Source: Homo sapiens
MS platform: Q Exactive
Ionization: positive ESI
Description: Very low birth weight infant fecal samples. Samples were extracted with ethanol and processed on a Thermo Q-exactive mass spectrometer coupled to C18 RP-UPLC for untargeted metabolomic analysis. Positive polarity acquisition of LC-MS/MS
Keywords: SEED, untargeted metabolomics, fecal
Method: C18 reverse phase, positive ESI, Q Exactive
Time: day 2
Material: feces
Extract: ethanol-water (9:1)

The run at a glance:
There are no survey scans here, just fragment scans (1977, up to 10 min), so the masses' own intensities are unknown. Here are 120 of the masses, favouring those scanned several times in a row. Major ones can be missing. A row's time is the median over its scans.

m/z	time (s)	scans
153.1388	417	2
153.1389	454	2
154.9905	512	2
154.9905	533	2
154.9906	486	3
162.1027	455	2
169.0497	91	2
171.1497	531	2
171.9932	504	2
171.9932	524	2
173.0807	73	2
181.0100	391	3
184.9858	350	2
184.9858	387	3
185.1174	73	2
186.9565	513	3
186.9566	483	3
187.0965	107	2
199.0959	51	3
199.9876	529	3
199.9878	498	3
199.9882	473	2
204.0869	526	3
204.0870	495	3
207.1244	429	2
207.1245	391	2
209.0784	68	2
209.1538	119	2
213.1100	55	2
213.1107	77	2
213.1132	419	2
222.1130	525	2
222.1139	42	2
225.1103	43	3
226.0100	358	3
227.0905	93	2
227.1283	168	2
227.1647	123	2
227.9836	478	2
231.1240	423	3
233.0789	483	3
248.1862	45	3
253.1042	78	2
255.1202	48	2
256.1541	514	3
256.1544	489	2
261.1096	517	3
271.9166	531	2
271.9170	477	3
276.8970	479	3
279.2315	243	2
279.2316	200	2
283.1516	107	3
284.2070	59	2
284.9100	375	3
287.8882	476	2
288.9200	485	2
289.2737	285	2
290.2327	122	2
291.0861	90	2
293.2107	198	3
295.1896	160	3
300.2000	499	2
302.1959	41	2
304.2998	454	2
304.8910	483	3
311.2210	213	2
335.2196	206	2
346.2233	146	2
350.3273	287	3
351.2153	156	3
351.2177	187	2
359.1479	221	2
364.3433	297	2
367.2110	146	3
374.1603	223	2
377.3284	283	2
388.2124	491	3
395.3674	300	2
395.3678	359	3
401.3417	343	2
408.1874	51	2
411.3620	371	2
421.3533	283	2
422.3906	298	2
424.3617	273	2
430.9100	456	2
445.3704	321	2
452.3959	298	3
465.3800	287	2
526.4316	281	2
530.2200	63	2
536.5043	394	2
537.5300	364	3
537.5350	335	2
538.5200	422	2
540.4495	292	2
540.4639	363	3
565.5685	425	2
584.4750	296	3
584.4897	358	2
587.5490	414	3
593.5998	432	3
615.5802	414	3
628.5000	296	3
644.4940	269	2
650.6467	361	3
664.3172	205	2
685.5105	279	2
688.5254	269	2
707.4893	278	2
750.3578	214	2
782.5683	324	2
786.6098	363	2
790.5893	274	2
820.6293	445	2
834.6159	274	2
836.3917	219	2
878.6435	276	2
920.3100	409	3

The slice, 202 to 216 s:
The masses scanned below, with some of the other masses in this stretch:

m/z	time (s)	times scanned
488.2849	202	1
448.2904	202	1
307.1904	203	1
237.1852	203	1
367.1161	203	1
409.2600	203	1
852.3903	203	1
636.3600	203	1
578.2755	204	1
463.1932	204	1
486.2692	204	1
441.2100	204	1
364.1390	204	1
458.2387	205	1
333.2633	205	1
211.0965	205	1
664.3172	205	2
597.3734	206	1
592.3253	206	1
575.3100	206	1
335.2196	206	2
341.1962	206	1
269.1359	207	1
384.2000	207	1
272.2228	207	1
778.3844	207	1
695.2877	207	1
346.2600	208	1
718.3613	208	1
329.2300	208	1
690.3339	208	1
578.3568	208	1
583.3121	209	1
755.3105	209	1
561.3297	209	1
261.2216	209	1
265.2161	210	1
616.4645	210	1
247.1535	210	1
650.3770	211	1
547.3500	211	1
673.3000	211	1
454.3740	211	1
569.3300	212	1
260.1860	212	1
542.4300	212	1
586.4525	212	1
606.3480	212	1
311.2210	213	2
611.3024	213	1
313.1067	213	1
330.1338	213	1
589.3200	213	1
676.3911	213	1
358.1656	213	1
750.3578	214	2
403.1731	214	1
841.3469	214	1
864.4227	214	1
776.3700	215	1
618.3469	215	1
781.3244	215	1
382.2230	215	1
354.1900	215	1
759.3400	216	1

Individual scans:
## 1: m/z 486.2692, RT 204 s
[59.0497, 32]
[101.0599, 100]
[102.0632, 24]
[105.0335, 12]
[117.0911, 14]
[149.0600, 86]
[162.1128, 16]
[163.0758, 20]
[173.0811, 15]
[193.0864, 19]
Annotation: Low-mass fragments fit 59.0497 C3H7O+. Tentative formulas, best first: C24H40NO9+, score 0.37.

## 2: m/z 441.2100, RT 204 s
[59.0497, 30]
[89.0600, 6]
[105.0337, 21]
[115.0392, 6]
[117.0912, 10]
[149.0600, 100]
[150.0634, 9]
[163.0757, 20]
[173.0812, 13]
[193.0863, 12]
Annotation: Best ion formula, uncertain: C22H33O9+. Estimated probability 0.64.
Peak formulas, by exact mass: 59.0497: C3H7O+; 89.0600: C4H9O2+; 105.0337: C7H5O+; 115.0392: C5H7O3+; 117.0912: C6H13O2+; 149.0600: C9H9O2+; 163.0757: C10H11O2+; 173.0812: C8H13O4+; 193.0863: C11H13O3+

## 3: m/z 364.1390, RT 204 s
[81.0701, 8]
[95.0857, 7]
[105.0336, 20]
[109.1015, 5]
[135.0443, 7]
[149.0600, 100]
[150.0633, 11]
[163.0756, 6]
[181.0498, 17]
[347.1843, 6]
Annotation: Likely formula C18H18O7 ([M+NH4]+, ion C18H22NO7+). Estimated probability 0.88.
Peak formulas, by exact mass: 81.0701: C6H9+; 95.0857: C7H11+; 105.0336: C7H5O+; 109.1015: C8H13+; 135.0443: C8H7O2+; 149.0600: C9H9O2+; 163.0756: C10H11O2+; 181.0498: C9H9O4+

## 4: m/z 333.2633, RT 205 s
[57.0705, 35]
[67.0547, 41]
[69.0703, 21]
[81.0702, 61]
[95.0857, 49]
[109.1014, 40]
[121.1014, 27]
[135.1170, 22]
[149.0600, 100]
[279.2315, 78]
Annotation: Ion formula C18H37O5+; adduct and structure open. Estimated probability 1.00. Class: Fatty Acyls.
Peak formulas, by exact mass: 57.0705: C4H9+; 67.0547: C5H7+; 69.0703: C5H9+; 81.0702: C6H9+; 95.0857: C7H11+; 109.1014: C8H13+; 121.1014: C9H13+; 135.1170: C10H15+; 279.2315: C18H31O2+

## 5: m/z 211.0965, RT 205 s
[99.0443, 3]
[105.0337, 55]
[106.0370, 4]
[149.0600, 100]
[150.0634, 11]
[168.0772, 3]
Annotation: [M+H]+ of C11H14O4; a weak lead is 2-(2-Hydroxyethoxy)ethyl benzoate, O=C(OCCOCCO)c1ccccc1 or something close to it. Estimated probability 0.52. Class: Benzene and substituted derivatives.
Structure candidates for C11H14O4 [M+H]+, most likely first: 2-(2-Hydroxyethoxy)ethyl benzoate, O=C(OCCOCCO)c1ccccc1: 43%; other: 57%
Peak formulas, by exact mass: 105.0337: C7H5O+; 149.0600: C9H9O2+

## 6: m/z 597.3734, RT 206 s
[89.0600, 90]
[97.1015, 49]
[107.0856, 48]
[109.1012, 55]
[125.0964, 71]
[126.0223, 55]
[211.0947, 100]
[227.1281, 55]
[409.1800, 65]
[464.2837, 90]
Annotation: Low-mass fragments fit 109.1012 C8H13+, 107.0856 C8H11+, 97.1015 C7H13+, 89.0600 C4H9O2+. Possible markers: 89.0600 (polyethylene glycol unit).

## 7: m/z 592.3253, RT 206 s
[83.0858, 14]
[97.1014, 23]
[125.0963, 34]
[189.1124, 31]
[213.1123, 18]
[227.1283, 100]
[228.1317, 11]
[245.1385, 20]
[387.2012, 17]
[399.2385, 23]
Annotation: Low-mass fragments fit 97.1014 C7H13+, 83.0858 C6H11+. Tentative formulas, best first: C28H51NO10P+, score 0.23.

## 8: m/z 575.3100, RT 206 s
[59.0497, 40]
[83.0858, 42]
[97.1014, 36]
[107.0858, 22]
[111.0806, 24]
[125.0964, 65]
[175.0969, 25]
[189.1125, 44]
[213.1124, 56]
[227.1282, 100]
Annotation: Best ion formula, uncertain: C28H47O12+.
Peak formulas, by exact mass: 59.0497: C3H7O+; 83.0858: C6H11+; 97.1014: C7H13+; 107.0858: C8H11+; 111.0806: C7H11O+; 125.0964: C8H13O+; 175.0969: C8H15O4+; 189.1125: C9H17O4+; 213.1124: C11H17O4+; 227.1282: C12H19O4+

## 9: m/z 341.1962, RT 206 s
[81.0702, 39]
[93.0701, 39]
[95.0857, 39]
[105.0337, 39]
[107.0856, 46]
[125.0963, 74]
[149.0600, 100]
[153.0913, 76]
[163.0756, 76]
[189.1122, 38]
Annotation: Best ion formula, uncertain: C18H29O6+. This scan alone may not settle the call. Estimated probability 0.88.
Peak formulas, by exact mass: 81.0702: C6H9+; 93.0701: C7H9+; 95.0857: C7H11+; 105.0337: C7H5O+; 107.0856: C8H11+; 125.0963: C8H13O+; 149.0600: C9H9O2+; 153.0913: C9H13O2+; 163.0756: C10H11O2+; 189.1122: C9H17O4+

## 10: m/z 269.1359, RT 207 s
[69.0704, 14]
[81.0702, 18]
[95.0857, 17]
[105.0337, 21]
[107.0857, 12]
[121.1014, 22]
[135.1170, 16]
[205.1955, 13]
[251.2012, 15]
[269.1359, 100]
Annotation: Best ion formula, uncertain: C12H22NaO5+. The call may need more than this one scan. Estimated probability 0.63.
Peak formulas, by exact mass: 69.0704: C5H9+; 81.0702: C6H9+; 95.0857: C7H11+; 105.0337: C7H5O+; 107.0857: C8H11+; 121.1014: C9H13+; 135.1170: C10H15+; 269.1359: C12H22NaO5+ (precursor)

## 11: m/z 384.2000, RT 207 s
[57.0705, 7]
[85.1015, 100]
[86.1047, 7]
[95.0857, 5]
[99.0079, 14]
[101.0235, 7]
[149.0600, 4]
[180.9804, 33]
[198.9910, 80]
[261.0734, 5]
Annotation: Low-mass fragments fit 101.0235 C4H5O3+, 99.0079 C4H3O3+, 95.0857 C7H11+, 85.1015 C6H13+, 57.0705 C4H9+.

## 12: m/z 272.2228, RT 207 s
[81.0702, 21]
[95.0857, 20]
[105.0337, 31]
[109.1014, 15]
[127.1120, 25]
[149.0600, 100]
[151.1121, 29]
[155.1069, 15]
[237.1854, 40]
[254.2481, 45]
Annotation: Likely formula C15H26O3 ([M+NH4]+, ion C15H30NO3+). Estimated probability 0.96.
Peak formulas, by exact mass: 81.0702: C6H9+; 95.0857: C7H11+; 105.0337: C7H5O+; 109.1014: C8H13+; 127.1120: C8H15O+; 155.1069: C9H15O2+; 237.1854: C15H25O2+

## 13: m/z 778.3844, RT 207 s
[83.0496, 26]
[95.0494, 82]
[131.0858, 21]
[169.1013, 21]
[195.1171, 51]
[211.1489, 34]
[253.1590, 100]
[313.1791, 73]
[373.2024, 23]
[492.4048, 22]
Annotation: Low-mass fragments fit 169.1013 C13H13+, 131.0858 C10H11+.

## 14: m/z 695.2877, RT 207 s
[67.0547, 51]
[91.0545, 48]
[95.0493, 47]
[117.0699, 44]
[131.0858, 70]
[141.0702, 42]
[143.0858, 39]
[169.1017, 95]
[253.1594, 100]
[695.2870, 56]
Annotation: Likely formula C32H48O15 ([M+Na]+, ion C32H48NaO15+). Another ion of the same compound would help confirm this. Estimated probability 0.76.
Peak formulas, by exact mass: 67.0547: C5H7+; 91.0545: C7H7+; 95.0493: C6H7O+; 117.0699: C9H9+; 131.0858: C10H11+; 141.0702: C11H9+; 143.0858: C11H11+; 169.1017: C13H13+; 253.1594: C18H21O+; 695.2870: C32H48NaO15+ (precursor)

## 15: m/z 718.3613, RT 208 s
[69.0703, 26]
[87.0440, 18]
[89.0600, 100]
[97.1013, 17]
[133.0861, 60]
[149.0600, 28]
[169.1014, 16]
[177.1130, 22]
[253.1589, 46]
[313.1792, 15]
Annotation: Best ion formula, uncertain: C32H57NNaO15+. Another ion of the same compound would help confirm this. Estimated probability 0.56.
Peak formulas, by exact mass: 69.0703: C5H9+; 87.0440: C4H7O2+; 89.0600: C4H9O2+; 97.1013: C7H13+; 133.0861: C6H13O3+; 149.0600: C9H9O2+; 169.1014: C13H13+; 177.1130: C8H17O4+; 253.1589: C18H21O+

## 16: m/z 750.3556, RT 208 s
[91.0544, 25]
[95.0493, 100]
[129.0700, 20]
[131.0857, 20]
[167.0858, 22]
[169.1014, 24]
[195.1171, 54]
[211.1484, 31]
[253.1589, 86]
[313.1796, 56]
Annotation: Likely formula C34H52O17 ([M+NH4]+, ion C34H56NO17+). Estimated probability 0.75.
Peak formulas, by exact mass: 91.0544: C7H7+; 95.0493: C6H7O+; 129.0700: C10H9+; 131.0857: C10H11+; 167.0858: C13H11+; 169.1014: C13H13+; 195.1171: C15H15+; 211.1484: C16H19+; 253.1589: C18H21O+; 313.1796: C20H25O3+

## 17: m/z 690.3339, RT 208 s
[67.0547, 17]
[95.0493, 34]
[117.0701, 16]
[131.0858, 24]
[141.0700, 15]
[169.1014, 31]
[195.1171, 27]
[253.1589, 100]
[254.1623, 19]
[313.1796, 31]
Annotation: Elutes with scan 14, and together they fit one molecule, C32H48O15, as [M+Na]+ there and [M+NH4]+ here. So this ion is probably C32H52NO15+.
Peak formulas, by exact mass: 67.0547: C5H7+; 95.0493: C6H7O+; 117.0701: C9H9+; 131.0858: C10H11+; 141.0700: C11H9+; 169.1014: C13H13+; 195.1171: C15H15+; 253.1589: C18H21O+; 313.1796: C20H25O3+

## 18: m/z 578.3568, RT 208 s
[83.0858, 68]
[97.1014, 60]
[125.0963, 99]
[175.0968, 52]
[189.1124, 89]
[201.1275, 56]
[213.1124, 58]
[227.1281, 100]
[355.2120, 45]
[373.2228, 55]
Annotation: Best ion formula, uncertain: C28H52NO11+.
Peak formulas, by exact mass: 83.0858: C6H11+; 97.1014: C7H13+; 125.0963: C8H13O+; 175.0968: C8H15O4+; 189.1124: C9H17O4+; 201.1275: C14H17O+; 213.1124: C11H17O4+; 227.1281: C12H19O4+; 355.2120: C19H31O6+; 373.2228: C19H33O7+

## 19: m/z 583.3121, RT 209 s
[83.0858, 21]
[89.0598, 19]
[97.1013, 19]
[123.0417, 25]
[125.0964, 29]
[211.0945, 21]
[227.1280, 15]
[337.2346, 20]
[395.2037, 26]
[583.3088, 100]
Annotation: Best ion formula, uncertain: C28H48NaO11+. Estimated probability 0.57.
Peak formulas, by exact mass: 83.0858: C6H11+; 89.0598: C4H9O2+; 97.1013: C7H13+; 123.0417: C5H8NaO2+; 125.0964: C8H13O+; 211.0945: C9H16NaO4+; 227.1280: C12H19O4+; 337.2346: C18H34NaO4+; 395.2037: C19H32NaO7+; 583.3088: C28H48NaO11+ (precursor)

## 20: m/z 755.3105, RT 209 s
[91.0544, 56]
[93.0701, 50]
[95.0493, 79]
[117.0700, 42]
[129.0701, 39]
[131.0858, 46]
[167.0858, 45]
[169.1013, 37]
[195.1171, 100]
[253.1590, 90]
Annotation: Comes out with scan 16, and together they fit one molecule, C34H52O17, as [M+NH4]+ there and [M+Na]+ here. The ion is then C34H52NaO17+.
Peak formulas, by exact mass: 91.0544: C7H7+; 93.0701: C7H9+; 95.0493: C6H7O+; 117.0700: C9H9+; 129.0701: C10H9+; 131.0858: C10H11+; 167.0858: C13H11+; 169.1013: C13H13+; 195.1171: C15H15+; 253.1590: C18H21O+

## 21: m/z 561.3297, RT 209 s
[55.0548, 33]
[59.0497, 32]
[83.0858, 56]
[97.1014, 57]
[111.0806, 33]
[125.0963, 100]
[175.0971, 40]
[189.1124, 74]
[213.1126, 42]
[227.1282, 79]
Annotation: Best ion formula, uncertain: C28H49O11+.
Peak formulas, by exact mass: 55.0548: C4H7+; 59.0497: C3H7O+; 83.0858: C6H11+; 97.1014: C7H13+; 111.0806: C7H11O+; 125.0963: C8H13O+; 175.0971: C8H15O4+; 189.1124: C9H17O4+; 213.1126: C11H17O4+; 227.1282: C12H19O4+

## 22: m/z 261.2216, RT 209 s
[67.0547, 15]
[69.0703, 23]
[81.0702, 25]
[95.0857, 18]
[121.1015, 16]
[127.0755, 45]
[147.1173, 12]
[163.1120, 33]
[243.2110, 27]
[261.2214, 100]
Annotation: Ion formula C18H29O+; adduct and structure open. Estimated probability 1.00.
Peak formulas, by exact mass: 67.0547: C5H7+; 69.0703: C5H9+; 81.0702: C6H9+; 95.0857: C7H11+; 121.1015: C9H13+; 147.1173: C11H15+; 163.1120: C11H15O+; 243.2110: C18H27+; 261.2214: C18H29O+ (precursor)

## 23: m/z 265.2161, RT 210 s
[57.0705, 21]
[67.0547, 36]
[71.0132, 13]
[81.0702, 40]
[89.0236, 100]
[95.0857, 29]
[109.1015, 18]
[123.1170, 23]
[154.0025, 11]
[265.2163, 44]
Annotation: Ion formula C17H29O2+; adduct and structure open. This scan alone may not settle the call. Estimated probability 0.95.
Peak formulas, by exact mass: 57.0705: C4H9+; 67.0547: C5H7+; 71.0132: C3H3O2+; 81.0702: C6H9+; 95.0857: C7H11+; 109.1015: C8H13+; 123.1170: C9H15+; 265.2163: C17H29O2+ (precursor)

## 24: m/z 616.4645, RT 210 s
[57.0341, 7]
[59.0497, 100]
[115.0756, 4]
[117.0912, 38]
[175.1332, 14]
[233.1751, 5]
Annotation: Likely PPG (10), CC(O)COC(C)COC(C)COC(C)COC(C)COC(C)COC(C)COC(C)COC(C)COC(C)CO (C30H62O11, [M+NH4]+). Estimated probability 0.81. Class: Organooxygen compounds.
Structure candidates for C30H62O11 [M+NH4]+, most likely first: PPG (10), CC(O)COC(C)COC(C)COC(C)COC(C)COC(C)COC(C)COC(C)COC(C)COC(C)CO: 81%; CC(O)COC(C)COC(C)COC(C)COC(C)COCC(C)OCC(C)OCC(C)OCC(C)OCC(C)O: 6%; other: 13%
Peak formulas, by exact mass: 57.0341: C3H5O+; 59.0497: C3H7O+; 115.0756: C6H11O2+; 117.0912: C6H13O2+; 175.1332: C9H19O3+; 233.1751: C12H25O4+

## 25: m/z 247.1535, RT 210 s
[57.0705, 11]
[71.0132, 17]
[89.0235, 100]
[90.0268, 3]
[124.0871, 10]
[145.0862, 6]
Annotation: Tentatively dibutyl (s)-malate, CCCCOC(=O)CC(O)C(=O)OCCCC (C12H22O5, [M+H]+). Estimated probability 0.67. Class: Hydroxy acids and derivatives.
Structure candidates for C12H22O5 [M+H]+, most likely first: dibutyl (s)-malate, CCCCOC(=O)CC(O)C(=O)OCCCC: 67%; other: 33%
Peak formulas, by exact mass: 57.0705: C4H9+; 71.0132: C3H3O2+; 89.0235: C3H5O3+; 145.0862: C7H13O3+

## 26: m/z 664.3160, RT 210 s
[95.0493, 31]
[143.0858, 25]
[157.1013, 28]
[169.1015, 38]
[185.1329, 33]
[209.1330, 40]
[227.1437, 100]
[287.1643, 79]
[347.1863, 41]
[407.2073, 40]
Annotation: Likely formula C30H46O15 ([M+NH4]+, ion C30H50NO15+). This scan alone may not settle the call. Estimated probability 0.80.
Peak formulas, by exact mass: 95.0493: C6H7O+; 143.0858: C11H11+; 157.1013: C12H13+; 169.1015: C13H13+; 185.1329: C14H17+; 209.1330: C16H17+; 227.1437: C16H19O+; 287.1643: C18H23O3+; 347.1863: C20H27O5+; 407.2073: C22H31O7+

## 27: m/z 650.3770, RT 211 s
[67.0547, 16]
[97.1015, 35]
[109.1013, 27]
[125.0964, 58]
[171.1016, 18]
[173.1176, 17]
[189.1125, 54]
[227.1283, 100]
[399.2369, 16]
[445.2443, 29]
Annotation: Best ion formula, uncertain: C31H56NO13+.
Peak formulas, by exact mass: 67.0547: C5H7+; 97.1015: C7H13+; 109.1013: C8H13+; 125.0964: C8H13O+; 171.1016: C9H15O3+; 173.1176: C9H17O3+; 189.1125: C9H17O4+; 227.1283: C12H19O4+; 399.2369: C21H35O7+; 445.2443: C22H37O9+

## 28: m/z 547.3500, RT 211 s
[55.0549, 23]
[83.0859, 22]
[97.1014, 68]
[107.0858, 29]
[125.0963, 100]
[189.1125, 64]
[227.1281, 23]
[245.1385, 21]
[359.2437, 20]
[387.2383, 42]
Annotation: Best ion formula, uncertain: C28H51O10+. Another ion of the same compound would help confirm this. Estimated probability 0.60.
Peak formulas, by exact mass: 55.0549: C4H7+; 83.0859: C6H11+; 97.1014: C7H13+; 107.0858: C8H11+; 125.0963: C8H13O+; 189.1125: C9H17O4+; 227.1281: C12H19O4+; 245.1385: C12H21O5+; 359.2437: C19H35O6+; 387.2383: C20H35O7+

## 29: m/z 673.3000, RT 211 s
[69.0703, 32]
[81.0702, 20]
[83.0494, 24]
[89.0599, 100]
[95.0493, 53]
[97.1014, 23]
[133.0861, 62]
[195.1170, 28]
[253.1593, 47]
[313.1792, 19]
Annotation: Low-mass fragments fit 97.1014 C7H13+, 89.0599 C4H9O2+, 81.0702 C6H9+, 69.0703 C5H9+. Possible markers: 89.0599 (polyethylene glycol unit). Tentative formulas, best first: C39H45O10+, score 0.14.

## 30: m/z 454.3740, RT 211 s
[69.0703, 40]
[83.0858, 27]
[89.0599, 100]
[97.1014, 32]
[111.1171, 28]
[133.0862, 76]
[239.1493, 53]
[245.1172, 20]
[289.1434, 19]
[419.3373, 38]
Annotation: Likely formula C23H48O7 ([M+NH4]+, ion C23H52NO7+). Estimated probability 0.84.
Peak formulas, by exact mass: 69.0703: C5H9+; 83.0858: C6H11+; 89.0599: C4H9O2+; 97.1014: C7H13+; 111.1171: C8H15+; 133.0862: C6H13O3+; 239.1493: C10H23O6+; 419.3373: C23H47O6+

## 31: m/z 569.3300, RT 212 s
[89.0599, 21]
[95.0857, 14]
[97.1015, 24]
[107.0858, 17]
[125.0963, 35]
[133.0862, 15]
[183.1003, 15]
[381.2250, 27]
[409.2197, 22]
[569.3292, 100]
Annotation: Likely formula C28H50O10 ([M+Na]+, ion C28H50NaO10+). Another ion of the same compound would help confirm this. Estimated probability 0.86.
Peak formulas, by exact mass: 89.0599: C4H9O2+; 95.0857: C7H11+; 97.1015: C7H13+; 107.0858: C8H11+; 125.0963: C8H13O+; 133.0862: C6H13O3+; 183.1003: C8H16NaO3+; 381.2250: C19H34NaO6+; 409.2197: C20H34NaO7+; 569.3292: C28H50NaO10+ (precursor)

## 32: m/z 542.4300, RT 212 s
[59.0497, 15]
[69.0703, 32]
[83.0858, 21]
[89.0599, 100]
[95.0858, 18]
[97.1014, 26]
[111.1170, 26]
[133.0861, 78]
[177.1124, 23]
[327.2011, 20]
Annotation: Likely formula C27H56O9 ([M+NH4]+, ion C27H60NO9+). Estimated probability 0.96. Class: Organooxygen compounds.
Structure candidates for C27H56O9 [M+NH4]+, most likely first: CCCCCCCCCCCC(O)COCCOCCOCCOCCOCCOCCOCCO (in silico): 9%; CCCCCCCCCCCCOCOCCOCCOCCOCCOCCOCCOCCO: 5%; other: 86%
Peak formulas, by exact mass: 59.0497: C3H7O+; 69.0703: C5H9+; 83.0858: C6H11+; 89.0599: C4H9O2+; 95.0858: C7H11+; 97.1014: C7H13+; 111.1170: C8H15+; 133.0861: C6H13O3+; 177.1124: C8H17O4+; 327.2011: C14H31O8+

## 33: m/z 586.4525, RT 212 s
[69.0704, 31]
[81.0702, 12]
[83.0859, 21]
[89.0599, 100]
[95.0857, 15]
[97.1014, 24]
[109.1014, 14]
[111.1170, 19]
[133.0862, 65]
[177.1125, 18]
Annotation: Likely formula C29H60O10 ([M+NH4]+, ion C29H64NO10+). Estimated probability 0.97.
Structure candidates for C29H60O10 [M+NH4]+, most likely first: CCCCCCCCCCCC(O)COCCOCCOCCOCCOCCOCCOCCOCCO (in silico): 11%; CCCCCCCCCCCOCCOCCOCCOCCOCCOCCOCCOCCOCCO: 5%; other: 84%
Peak formulas, by exact mass: 69.0704: C5H9+; 81.0702: C6H9+; 83.0859: C6H11+; 89.0599: C4H9O2+; 95.0857: C7H11+; 97.1014: C7H13+; 109.1014: C8H13+; 111.1170: C8H15+; 133.0862: C6H13O3+; 177.1125: C8H17O4+

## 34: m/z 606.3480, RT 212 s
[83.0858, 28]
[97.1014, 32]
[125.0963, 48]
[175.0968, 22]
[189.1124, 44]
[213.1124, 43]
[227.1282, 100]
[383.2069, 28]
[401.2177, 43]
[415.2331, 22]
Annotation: Best ion formula, uncertain: C29H52NO12+.
Peak formulas, by exact mass: 83.0858: C6H11+; 97.1014: C7H13+; 125.0963: C8H13O+; 175.0968: C8H15O4+; 189.1124: C9H17O4+; 213.1124: C11H17O4+; 227.1282: C12H19O4+; 383.2069: C20H31O7+; 401.2177: C20H33O8+; 415.2331: C21H35O8+

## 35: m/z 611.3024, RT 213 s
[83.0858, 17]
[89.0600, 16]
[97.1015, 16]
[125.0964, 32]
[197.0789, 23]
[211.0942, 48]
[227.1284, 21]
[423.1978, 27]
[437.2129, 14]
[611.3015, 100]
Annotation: Best ion formula, uncertain: C29H48NaO12+.
Peak formulas, by exact mass: 83.0858: C6H11+; 89.0600: C4H9O2+; 97.1015: C7H13+; 125.0964: C8H13O+; 197.0789: C8H14NaO4+; 211.0942: C9H16NaO4+; 227.1284: C12H19O4+; 423.1978: C20H32NaO8+; 437.2129: C21H34NaO8+; 611.3015: C29H48NaO12+ (precursor)

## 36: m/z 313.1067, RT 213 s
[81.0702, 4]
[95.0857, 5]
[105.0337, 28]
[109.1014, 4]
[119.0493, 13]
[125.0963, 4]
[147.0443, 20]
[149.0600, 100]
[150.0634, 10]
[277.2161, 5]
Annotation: Likely formula C18H16O5 ([M+H]+, ion C18H17O5+). Estimated probability 0.87.
Peak formulas, by exact mass: 81.0702: C6H9+; 95.0857: C7H11+; 105.0337: C7H5O+; 119.0493: C8H7O+; 147.0443: C9H7O2+; 149.0600: C9H9O2+

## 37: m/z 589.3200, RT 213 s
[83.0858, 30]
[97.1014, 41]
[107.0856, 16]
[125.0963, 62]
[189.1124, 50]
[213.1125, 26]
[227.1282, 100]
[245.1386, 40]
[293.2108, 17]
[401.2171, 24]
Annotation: Best ion formula, uncertain: C29H49O12+. Another ion of the same compound would help confirm this. Estimated probability 0.70.
Peak formulas, by exact mass: 83.0858: C6H11+; 97.1014: C7H13+; 107.0856: C8H11+; 125.0963: C8H13O+; 189.1124: C9H17O4+; 213.1125: C11H17O4+; 227.1282: C12H19O4+; 245.1386: C12H21O5+; 293.2108: C18H29O3+; 401.2171: C20H33O8+

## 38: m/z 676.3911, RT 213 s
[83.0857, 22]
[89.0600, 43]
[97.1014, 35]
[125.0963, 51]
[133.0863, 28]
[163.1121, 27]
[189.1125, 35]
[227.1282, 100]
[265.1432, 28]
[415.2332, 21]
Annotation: Low-mass fragments fit 97.1014 C7H13+, 89.0600 C4H9O2+, 83.0857 C6H11+. Possible markers: 89.0600 (polyethylene glycol unit). Tentative formulas, best first: C33H58NO13+, score 0.17.

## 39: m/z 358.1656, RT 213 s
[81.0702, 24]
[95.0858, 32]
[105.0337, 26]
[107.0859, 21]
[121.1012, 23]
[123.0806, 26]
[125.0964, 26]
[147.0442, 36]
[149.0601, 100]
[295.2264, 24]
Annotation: Best ion formula, uncertain: C20H24NO5+. Estimated probability 0.56.
Peak formulas, by exact mass: 81.0702: C6H9+; 95.0858: C7H11+; 105.0337: C7H5O+; 107.0859: C8H11+; 121.1012: C9H13+; 123.0806: C8H11O+; 125.0964: C8H13O+; 147.0442: C9H7O2+; 149.0601: C9H9O2+

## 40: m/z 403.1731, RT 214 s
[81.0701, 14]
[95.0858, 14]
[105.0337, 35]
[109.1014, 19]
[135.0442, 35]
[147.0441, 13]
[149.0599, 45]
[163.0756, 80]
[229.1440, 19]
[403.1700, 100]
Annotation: Low-mass fragments fit 109.1014 C8H13+, 95.0858 C7H11+, 81.0701 C6H9+. Tentative formulas, best first: C22H27O7+, score 0.21.

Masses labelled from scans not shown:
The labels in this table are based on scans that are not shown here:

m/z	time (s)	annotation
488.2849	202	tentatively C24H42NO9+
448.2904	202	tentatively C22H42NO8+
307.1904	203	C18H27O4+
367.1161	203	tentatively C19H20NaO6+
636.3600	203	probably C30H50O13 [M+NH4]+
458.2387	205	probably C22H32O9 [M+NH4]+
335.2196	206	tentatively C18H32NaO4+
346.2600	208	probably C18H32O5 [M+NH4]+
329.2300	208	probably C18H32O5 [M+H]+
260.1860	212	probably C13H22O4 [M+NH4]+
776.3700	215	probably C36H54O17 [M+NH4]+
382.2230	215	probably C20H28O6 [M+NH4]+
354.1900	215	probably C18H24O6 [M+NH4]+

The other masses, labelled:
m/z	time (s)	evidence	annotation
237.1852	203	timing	probably [M+H-H2O]+ of the molecule that gives 272.2228 (C15H26O3)
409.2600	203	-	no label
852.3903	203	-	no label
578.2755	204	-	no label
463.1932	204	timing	probably [M+Na]+ of the molecule that gives 458.2387 (C22H32O9)
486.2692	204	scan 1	no label
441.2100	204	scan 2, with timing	probably [M+H]+ of the molecule that gives 458.2387 (C22H32O9)
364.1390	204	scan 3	probably C18H18O7 [M+NH4]+
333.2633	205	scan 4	C18H37O5+
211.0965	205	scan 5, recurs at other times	tentatively 2-(2-Hydroxyethoxy)ethyl benzoate or an isomer, C11H14O4 [M+H]+, usually a lab contaminant (perhaps background, or a peak's tail)
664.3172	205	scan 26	probably C30H46O15 [M+NH4]+
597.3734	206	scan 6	no label
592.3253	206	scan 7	no label
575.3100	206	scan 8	tentatively C28H47O12+
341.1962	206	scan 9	tentatively C18H29O6+
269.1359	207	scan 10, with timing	probably [M+Na]+ of the molecule that gives 247.1535 (tentatively dibutyl (s)-malate), usually a lab contaminant
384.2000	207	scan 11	no label
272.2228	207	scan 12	probably C15H26O3 [M+NH4]+
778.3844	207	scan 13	no label
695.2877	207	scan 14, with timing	probably [M+Na]+ of the molecule that gives 690.3339 (C32H48O15)
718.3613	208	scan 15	tentatively C32H57NNaO15+
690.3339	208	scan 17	probably C32H48O15 [M+NH4]+
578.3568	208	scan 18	tentatively C28H52NO11+
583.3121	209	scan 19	tentatively C28H48NaO11+
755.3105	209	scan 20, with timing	probably [M+Na]+ of the molecule that gives 750.3578 (C34H52O17)
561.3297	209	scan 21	tentatively C28H49O11+
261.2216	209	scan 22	C18H29O+
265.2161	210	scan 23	probably C17H29O2+
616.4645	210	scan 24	likely PPG (10), C30H62O11 [M+NH4]+, usually a lab contaminant
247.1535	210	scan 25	tentatively dibutyl (s)-malate, C12H22O5 [M+H]+, usually a lab contaminant
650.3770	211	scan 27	tentatively C31H56NO13+
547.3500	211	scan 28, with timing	probably [M+H]+ of the molecule that gives 569.3300 (C28H50O10)
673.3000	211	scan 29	no label
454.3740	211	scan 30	probably C23H48O7 [M+NH4]+
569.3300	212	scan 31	probably C28H50O10 [M+Na]+
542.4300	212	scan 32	probably C27H56O9 [M+NH4]+
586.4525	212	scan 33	probably C29H60O10 [M+NH4]+
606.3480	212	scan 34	tentatively C29H52NO12+
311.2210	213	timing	probably [M+H-H2O]+ of the molecule that gives 329.2300 (C18H32O5)
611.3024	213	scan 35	tentatively C29H48NaO12+
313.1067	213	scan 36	probably C18H16O5 [M+H]+
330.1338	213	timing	probably [M+NH4]+ of the molecule that gives 313.1067 (C18H16O5)
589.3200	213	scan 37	tentatively C29H49O12+
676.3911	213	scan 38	no label
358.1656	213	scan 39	tentatively C20H24NO5+
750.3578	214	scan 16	probably C34H52O17 [M+NH4]+
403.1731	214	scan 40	no label
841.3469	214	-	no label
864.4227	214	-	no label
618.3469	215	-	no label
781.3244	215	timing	probably [M+Na]+ of the molecule that gives 776.3700 (C36H54O17)
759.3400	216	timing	probably [M+H]+ of the molecule that gives 776.3700 (C36H54O17)

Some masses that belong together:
- At 205 s, 3 masses probably come from one molecule, C22H32O9: 458.2387 [M+NH4]+, 441.2100 [M+H]+ and 463.1932 [M+Na]+.
- At 207 s, 2 masses probably come from one molecule, C15H26O3: 272.2228 [M+NH4]+ and 237.1852 [M+H-H2O]+.
- At 208 s, 2 masses probably come from one molecule, C18H32O5: 329.2300 [M+H]+ and 311.2210 [M+H-H2O]+.
- At 208 s, 2 masses probably come from one molecule, C32H48O15: 690.3339 [M+NH4]+ and 695.2877 [M+Na]+.
- At 210 s, 2 masses probably come from one molecule, tentatively dibutyl (s)-malate (C12H22O5), usually a lab contaminant: 247.1535 [M+H]+ and 269.1359 [M+Na]+.
- At 212 s, 2 masses probably come from one molecule, C28H50O10: 569.3300 [M+Na]+ and 547.3500 [M+H]+.
- At 213 s, 2 masses probably come from one molecule, C18H16O5: 313.1067 [M+H]+ and 330.1338 [M+NH4]+.
- At 214 s, 2 masses probably come from one molecule, C34H52O17: 750.3578 [M+NH4]+ and 755.3105 [M+Na]+.
- At 215 s, 3 masses probably come from one molecule, C36H54O17: 776.3700 [M+NH4]+, 759.3400 [M+H]+ and 781.3244 [M+Na]+.